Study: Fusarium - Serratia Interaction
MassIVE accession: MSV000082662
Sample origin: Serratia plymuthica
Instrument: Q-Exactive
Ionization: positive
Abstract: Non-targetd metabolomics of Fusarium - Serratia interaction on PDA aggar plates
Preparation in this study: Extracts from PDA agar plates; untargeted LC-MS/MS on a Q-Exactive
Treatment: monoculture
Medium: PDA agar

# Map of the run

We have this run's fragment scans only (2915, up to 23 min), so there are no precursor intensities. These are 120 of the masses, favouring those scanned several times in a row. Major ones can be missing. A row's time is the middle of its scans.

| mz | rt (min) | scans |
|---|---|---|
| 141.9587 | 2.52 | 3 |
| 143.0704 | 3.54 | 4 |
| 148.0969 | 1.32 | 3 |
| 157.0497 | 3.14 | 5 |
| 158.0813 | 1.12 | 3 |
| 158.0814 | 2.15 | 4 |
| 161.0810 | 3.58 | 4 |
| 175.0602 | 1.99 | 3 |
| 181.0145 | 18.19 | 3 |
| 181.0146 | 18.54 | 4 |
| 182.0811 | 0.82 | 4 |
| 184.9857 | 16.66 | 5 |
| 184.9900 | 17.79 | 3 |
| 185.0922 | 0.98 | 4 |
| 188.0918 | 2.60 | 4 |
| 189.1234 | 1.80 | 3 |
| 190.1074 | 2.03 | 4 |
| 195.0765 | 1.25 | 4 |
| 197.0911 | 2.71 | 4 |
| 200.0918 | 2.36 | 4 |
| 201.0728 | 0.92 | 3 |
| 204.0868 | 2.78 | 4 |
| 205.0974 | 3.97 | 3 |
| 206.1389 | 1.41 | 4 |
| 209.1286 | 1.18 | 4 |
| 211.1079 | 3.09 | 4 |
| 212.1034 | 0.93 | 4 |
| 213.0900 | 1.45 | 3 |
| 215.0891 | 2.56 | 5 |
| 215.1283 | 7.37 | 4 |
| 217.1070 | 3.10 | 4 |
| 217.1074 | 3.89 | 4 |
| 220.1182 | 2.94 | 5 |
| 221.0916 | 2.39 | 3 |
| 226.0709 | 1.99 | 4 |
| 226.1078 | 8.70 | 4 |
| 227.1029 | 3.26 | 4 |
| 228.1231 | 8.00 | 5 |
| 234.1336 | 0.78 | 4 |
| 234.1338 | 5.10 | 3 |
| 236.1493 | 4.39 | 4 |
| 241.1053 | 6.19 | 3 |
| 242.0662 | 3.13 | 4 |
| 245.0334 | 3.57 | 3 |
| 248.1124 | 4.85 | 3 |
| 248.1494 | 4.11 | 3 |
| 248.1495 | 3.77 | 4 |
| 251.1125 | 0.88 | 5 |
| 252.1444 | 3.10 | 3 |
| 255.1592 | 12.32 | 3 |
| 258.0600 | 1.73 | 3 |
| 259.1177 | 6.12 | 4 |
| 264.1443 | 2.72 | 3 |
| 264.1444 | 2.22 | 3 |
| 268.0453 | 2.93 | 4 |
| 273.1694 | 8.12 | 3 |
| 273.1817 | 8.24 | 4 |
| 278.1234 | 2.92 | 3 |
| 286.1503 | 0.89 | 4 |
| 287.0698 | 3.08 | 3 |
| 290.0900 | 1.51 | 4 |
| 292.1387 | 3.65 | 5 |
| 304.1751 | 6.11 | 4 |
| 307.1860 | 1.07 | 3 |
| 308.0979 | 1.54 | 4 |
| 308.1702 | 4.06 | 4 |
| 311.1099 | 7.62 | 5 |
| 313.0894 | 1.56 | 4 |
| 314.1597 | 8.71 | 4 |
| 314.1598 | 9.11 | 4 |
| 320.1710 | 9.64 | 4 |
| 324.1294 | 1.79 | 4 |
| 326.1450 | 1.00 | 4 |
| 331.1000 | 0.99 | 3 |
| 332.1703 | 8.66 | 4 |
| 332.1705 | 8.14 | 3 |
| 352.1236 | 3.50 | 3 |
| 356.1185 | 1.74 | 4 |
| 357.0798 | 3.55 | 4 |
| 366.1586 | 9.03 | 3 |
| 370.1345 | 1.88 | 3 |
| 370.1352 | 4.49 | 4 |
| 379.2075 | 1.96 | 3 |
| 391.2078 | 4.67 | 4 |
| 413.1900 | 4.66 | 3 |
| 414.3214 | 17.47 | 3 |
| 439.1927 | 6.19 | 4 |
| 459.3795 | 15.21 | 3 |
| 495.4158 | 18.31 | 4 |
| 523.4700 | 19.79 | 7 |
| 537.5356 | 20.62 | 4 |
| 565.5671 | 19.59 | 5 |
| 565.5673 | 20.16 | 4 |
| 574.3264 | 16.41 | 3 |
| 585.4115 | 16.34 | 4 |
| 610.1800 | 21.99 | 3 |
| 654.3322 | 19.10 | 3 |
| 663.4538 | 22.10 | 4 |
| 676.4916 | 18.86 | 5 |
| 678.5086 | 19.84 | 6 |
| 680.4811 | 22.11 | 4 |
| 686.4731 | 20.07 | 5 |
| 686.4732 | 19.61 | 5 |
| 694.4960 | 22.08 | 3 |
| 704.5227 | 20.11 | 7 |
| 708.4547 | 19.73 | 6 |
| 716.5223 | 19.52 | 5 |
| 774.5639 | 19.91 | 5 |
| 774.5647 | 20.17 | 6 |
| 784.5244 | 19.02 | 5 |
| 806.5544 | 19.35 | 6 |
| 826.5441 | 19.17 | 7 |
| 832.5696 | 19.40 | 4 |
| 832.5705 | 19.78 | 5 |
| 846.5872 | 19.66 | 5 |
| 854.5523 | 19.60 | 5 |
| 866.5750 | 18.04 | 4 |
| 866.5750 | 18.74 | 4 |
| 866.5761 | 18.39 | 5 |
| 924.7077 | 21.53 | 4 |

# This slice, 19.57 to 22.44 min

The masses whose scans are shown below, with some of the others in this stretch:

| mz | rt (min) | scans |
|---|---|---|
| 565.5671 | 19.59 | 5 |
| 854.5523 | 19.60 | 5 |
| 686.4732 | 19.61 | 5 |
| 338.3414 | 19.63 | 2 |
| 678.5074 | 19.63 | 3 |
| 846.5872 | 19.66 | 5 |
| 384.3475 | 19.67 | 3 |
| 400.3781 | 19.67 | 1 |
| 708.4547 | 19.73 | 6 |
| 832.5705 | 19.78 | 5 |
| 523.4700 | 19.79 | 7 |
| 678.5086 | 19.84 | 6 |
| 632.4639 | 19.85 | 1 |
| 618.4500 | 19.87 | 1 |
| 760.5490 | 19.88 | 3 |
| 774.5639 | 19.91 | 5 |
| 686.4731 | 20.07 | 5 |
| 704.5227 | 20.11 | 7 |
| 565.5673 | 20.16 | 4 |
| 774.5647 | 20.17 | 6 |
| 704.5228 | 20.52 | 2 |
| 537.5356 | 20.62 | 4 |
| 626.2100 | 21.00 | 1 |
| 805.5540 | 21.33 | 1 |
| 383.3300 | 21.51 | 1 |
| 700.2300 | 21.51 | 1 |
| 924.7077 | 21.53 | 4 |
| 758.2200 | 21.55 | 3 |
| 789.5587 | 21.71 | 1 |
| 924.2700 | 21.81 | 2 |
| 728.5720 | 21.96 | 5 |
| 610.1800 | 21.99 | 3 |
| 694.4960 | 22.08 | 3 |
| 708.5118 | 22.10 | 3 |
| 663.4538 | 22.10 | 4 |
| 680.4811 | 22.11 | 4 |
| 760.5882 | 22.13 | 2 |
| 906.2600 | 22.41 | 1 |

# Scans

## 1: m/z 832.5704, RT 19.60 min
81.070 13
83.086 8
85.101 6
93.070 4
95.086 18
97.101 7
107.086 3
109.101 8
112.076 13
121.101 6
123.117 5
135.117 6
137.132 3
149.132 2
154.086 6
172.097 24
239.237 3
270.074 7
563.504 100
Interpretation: Tentative composition C44H83NO11P+.
Peak formulas, by exact mass:
  81.070 C6H9+
  83.086 C6H11+
  85.101 C6H13+
  95.086 C7H11+
  97.101 C7H13+
  109.101 C8H13+
  112.076 C6H10NO+
  121.101 C9H13+
  123.117 C9H15+
  135.117 C10H15+
  154.086 C8H12NO2+
  172.097 C8H14NO3+
  270.074 C8H17NO7P+
  563.504 C36H67O4+

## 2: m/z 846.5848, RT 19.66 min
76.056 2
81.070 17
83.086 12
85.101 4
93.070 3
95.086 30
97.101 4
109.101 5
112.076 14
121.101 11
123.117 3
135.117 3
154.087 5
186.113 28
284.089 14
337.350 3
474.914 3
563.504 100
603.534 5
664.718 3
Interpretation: Small ions: 154.087 C8H12NO2+, 121.101 C9H13+, 109.101 C8H13+, 95.086 C7H11+, 83.086 C6H11+, 81.070 C6H9+.

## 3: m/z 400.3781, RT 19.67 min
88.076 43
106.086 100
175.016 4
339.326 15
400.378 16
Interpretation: Tentatively N,N-bis(2-hydroxyethyl)icosanamide, CCCCCCCCCCCCCCCCCCCC(=O)N(CCO)CCO or a related isomer (C24H49NO3, [M+H]+). Class: Fatty Acyls.
Peak formulas, by exact mass:
  88.076 C4H10NO+
  106.086 C4H12NO2+
  339.326 C22H43O2+ (C2H7NO lost)
  400.378 C24H50NO3+ (precursor)

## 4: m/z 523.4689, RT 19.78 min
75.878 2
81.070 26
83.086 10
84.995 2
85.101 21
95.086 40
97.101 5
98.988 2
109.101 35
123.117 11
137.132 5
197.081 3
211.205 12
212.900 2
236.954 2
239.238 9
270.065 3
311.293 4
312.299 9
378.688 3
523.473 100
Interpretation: Tentative composition C33H63O4+.
Peak formulas, by exact mass:
  81.070 C6H9+
  83.086 C6H11+
  85.101 C6H13+
  95.086 C7H11+
  97.101 C7H13+
  109.101 C8H13+
  123.117 C9H15+
  137.132 C10H17+
  211.205 C14H27O+
  239.238 C16H31O+
  523.473 C33H63O4+ (precursor)

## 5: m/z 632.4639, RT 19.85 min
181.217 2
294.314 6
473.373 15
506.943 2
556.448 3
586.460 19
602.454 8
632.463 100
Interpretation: Tentative composition C36H62N3O6+.
Peak formulas, by exact mass:
  294.314 C20H40N+
  473.373 C29H49N2O3+
  556.448 C34H58N3O3+ (C2H4O3 lost)
  586.460 C35H60N3O4+ (CH2O2 lost)
  602.454 C35H60N3O5+ (CH2O lost)
  632.463 C36H62N3O6+ (precursor)

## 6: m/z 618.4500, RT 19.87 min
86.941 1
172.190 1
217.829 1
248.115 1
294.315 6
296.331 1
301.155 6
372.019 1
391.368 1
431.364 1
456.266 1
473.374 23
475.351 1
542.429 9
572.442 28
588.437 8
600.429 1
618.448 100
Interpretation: Tentative formulas, best first: C35H60N3O6+, score 0.14.

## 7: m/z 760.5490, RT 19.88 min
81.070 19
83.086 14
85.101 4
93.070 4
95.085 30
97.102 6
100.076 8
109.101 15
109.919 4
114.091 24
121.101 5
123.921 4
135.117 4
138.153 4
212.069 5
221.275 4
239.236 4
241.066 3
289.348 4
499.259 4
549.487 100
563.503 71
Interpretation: Small ions: 109.101 C8H13+, 97.102 C7H13+, 95.085 C7H11+, 83.086 C6H11+, 81.070 C6H9+.

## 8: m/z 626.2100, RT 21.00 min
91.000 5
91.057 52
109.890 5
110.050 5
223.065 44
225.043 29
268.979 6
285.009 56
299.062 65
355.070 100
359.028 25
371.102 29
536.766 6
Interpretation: Reads as siloxane background ion.

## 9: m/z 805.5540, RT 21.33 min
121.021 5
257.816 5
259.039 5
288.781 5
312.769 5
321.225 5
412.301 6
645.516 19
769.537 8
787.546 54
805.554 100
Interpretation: A weak lead: PC 36:4, C44H80NO8P, [M+Na]+. The selected precursor is its M+1 isotope peak.

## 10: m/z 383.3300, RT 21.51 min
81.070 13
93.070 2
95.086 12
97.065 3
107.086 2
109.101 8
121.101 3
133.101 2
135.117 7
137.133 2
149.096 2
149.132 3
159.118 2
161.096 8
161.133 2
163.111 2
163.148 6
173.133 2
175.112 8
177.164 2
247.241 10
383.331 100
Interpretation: [M+H]+ of C27H42O; best candidate, uncertain: Cholest-4,6-Dien-3-One, CC(C)CCCC(C)C1CCC2C3C=CC4=CC(=O)CCC4(C)C3CCC12C. Class: Steroids and steroid derivatives.
Ranked candidates for C27H42O [M+H]+:
  Cholest-4,6-Dien-3-One, CC(C)CCCC(C)C1CCC2C3C=CC4=CC(=O)CCC4(C)C3CCC12C, p=57%
  3,5-cholestadien-7-one, CC(C)CCCC(C)C1CCC2C3C(=O)C=C4C=CCCC4(C)C3CCC12C, p=5%
  none of these, p=38%
Peak formulas, by exact mass:
  81.070 C6H9+
  93.070 C7H9+
  95.086 C7H11+
  97.065 C6H9O+
  107.086 C8H11+
  109.101 C8H13+
  121.101 C9H13+
  133.101 C10H13+
  135.117 C10H15+
  137.133 C10H17+
  149.096 C10H13O+
  149.132 C11H17+
  159.118 C12H15+
  161.096 C11H13O+
  161.133 C12H17+
  163.111 C11H15O+
  163.148 C12H19+
  173.133 C13H17+
  175.112 C12H15O+
  177.164 C13H21+
  383.331 C27H43O+ (precursor)

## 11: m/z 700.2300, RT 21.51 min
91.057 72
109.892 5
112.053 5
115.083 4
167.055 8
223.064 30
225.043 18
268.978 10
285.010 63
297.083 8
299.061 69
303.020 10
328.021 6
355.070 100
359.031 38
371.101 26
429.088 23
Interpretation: Reads as siloxane background ion.

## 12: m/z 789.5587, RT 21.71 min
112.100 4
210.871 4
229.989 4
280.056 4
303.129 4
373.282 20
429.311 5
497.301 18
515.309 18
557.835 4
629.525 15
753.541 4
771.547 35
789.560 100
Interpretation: Mass differences fit H2O to 771.547, 2 H2O to 753.541.

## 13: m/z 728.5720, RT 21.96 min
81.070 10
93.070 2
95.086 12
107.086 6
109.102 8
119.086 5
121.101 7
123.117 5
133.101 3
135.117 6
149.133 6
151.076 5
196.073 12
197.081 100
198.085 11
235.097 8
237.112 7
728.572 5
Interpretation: Small ions: 151.076 C9H11O2+, 149.133 C11H17+, 135.117 C10H15+, 121.101 C9H13+, 119.086 C9H11+, 109.102 C8H13+, 107.086 C8H11+, 95.086 C7H11+, 81.070 C6H9+.

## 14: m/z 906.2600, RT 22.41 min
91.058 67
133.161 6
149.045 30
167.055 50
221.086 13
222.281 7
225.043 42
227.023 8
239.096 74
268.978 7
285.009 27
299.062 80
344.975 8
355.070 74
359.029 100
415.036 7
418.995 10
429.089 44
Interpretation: Reads as siloxane background ion.

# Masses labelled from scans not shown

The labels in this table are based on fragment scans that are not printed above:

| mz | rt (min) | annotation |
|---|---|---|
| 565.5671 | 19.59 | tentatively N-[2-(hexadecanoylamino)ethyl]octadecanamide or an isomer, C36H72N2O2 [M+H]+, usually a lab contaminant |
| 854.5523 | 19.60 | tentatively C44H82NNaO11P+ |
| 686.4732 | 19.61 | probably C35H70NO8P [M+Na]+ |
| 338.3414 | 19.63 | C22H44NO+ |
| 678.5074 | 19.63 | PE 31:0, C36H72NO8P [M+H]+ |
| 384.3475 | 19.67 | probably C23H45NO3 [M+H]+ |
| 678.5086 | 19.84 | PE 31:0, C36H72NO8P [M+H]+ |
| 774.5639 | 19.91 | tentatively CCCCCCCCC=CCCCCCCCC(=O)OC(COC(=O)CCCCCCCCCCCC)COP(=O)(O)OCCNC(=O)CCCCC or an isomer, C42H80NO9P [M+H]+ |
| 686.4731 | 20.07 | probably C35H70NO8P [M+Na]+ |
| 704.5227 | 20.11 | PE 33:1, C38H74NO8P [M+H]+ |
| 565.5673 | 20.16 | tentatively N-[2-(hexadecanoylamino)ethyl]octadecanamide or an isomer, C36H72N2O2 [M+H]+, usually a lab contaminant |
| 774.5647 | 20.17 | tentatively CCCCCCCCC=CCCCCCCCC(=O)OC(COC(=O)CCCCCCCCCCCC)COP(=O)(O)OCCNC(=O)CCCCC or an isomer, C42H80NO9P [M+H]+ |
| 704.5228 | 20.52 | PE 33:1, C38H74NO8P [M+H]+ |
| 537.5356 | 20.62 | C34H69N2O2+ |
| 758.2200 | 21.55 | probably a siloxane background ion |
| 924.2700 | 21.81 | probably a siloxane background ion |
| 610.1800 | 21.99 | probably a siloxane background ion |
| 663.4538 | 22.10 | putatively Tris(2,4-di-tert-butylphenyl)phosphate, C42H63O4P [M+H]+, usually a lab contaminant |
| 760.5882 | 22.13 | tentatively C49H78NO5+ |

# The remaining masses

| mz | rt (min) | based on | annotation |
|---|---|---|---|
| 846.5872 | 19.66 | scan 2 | unknown |
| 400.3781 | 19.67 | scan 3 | tentatively N,N-bis(2-hydroxyethyl)icosanamide or an isomer, C24H49NO3 [M+H]+, usually a lab contaminant |
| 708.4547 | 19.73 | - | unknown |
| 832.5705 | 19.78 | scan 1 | tentatively C44H83NO11P+ |
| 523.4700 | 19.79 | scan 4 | tentatively C33H63O4+ |
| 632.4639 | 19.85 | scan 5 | tentatively C36H62N3O6+ |
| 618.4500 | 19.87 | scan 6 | unknown |
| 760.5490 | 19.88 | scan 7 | unknown |
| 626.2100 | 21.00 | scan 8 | probably a siloxane background ion |
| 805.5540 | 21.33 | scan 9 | perhaps an isotope peak of C44H80NNaO8P+ |
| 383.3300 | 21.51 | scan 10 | tentatively Cholest-4,6-Dien-3-One, C27H42O [M+H]+ |
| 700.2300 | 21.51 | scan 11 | probably a siloxane background ion |
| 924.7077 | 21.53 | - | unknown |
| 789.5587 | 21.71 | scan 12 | unknown |
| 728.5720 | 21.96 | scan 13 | unknown |
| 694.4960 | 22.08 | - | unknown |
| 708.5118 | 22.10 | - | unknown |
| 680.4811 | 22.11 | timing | probably [M+NH4]+ of the molecule that gives 663.4538 (putatively Tris(2,4-di-tert-butylphenyl)phosphate), usually a lab contaminant |
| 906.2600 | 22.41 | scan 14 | probably a siloxane background ion |

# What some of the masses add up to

- At 22.10 min, 2 masses probably come from one molecule, putatively Tris(2,4-di-tert-butylphenyl)phosphate (C42H63O4P), usually a lab contaminant: 663.4538 [M+H]+ and 680.4811 [M+NH4]+.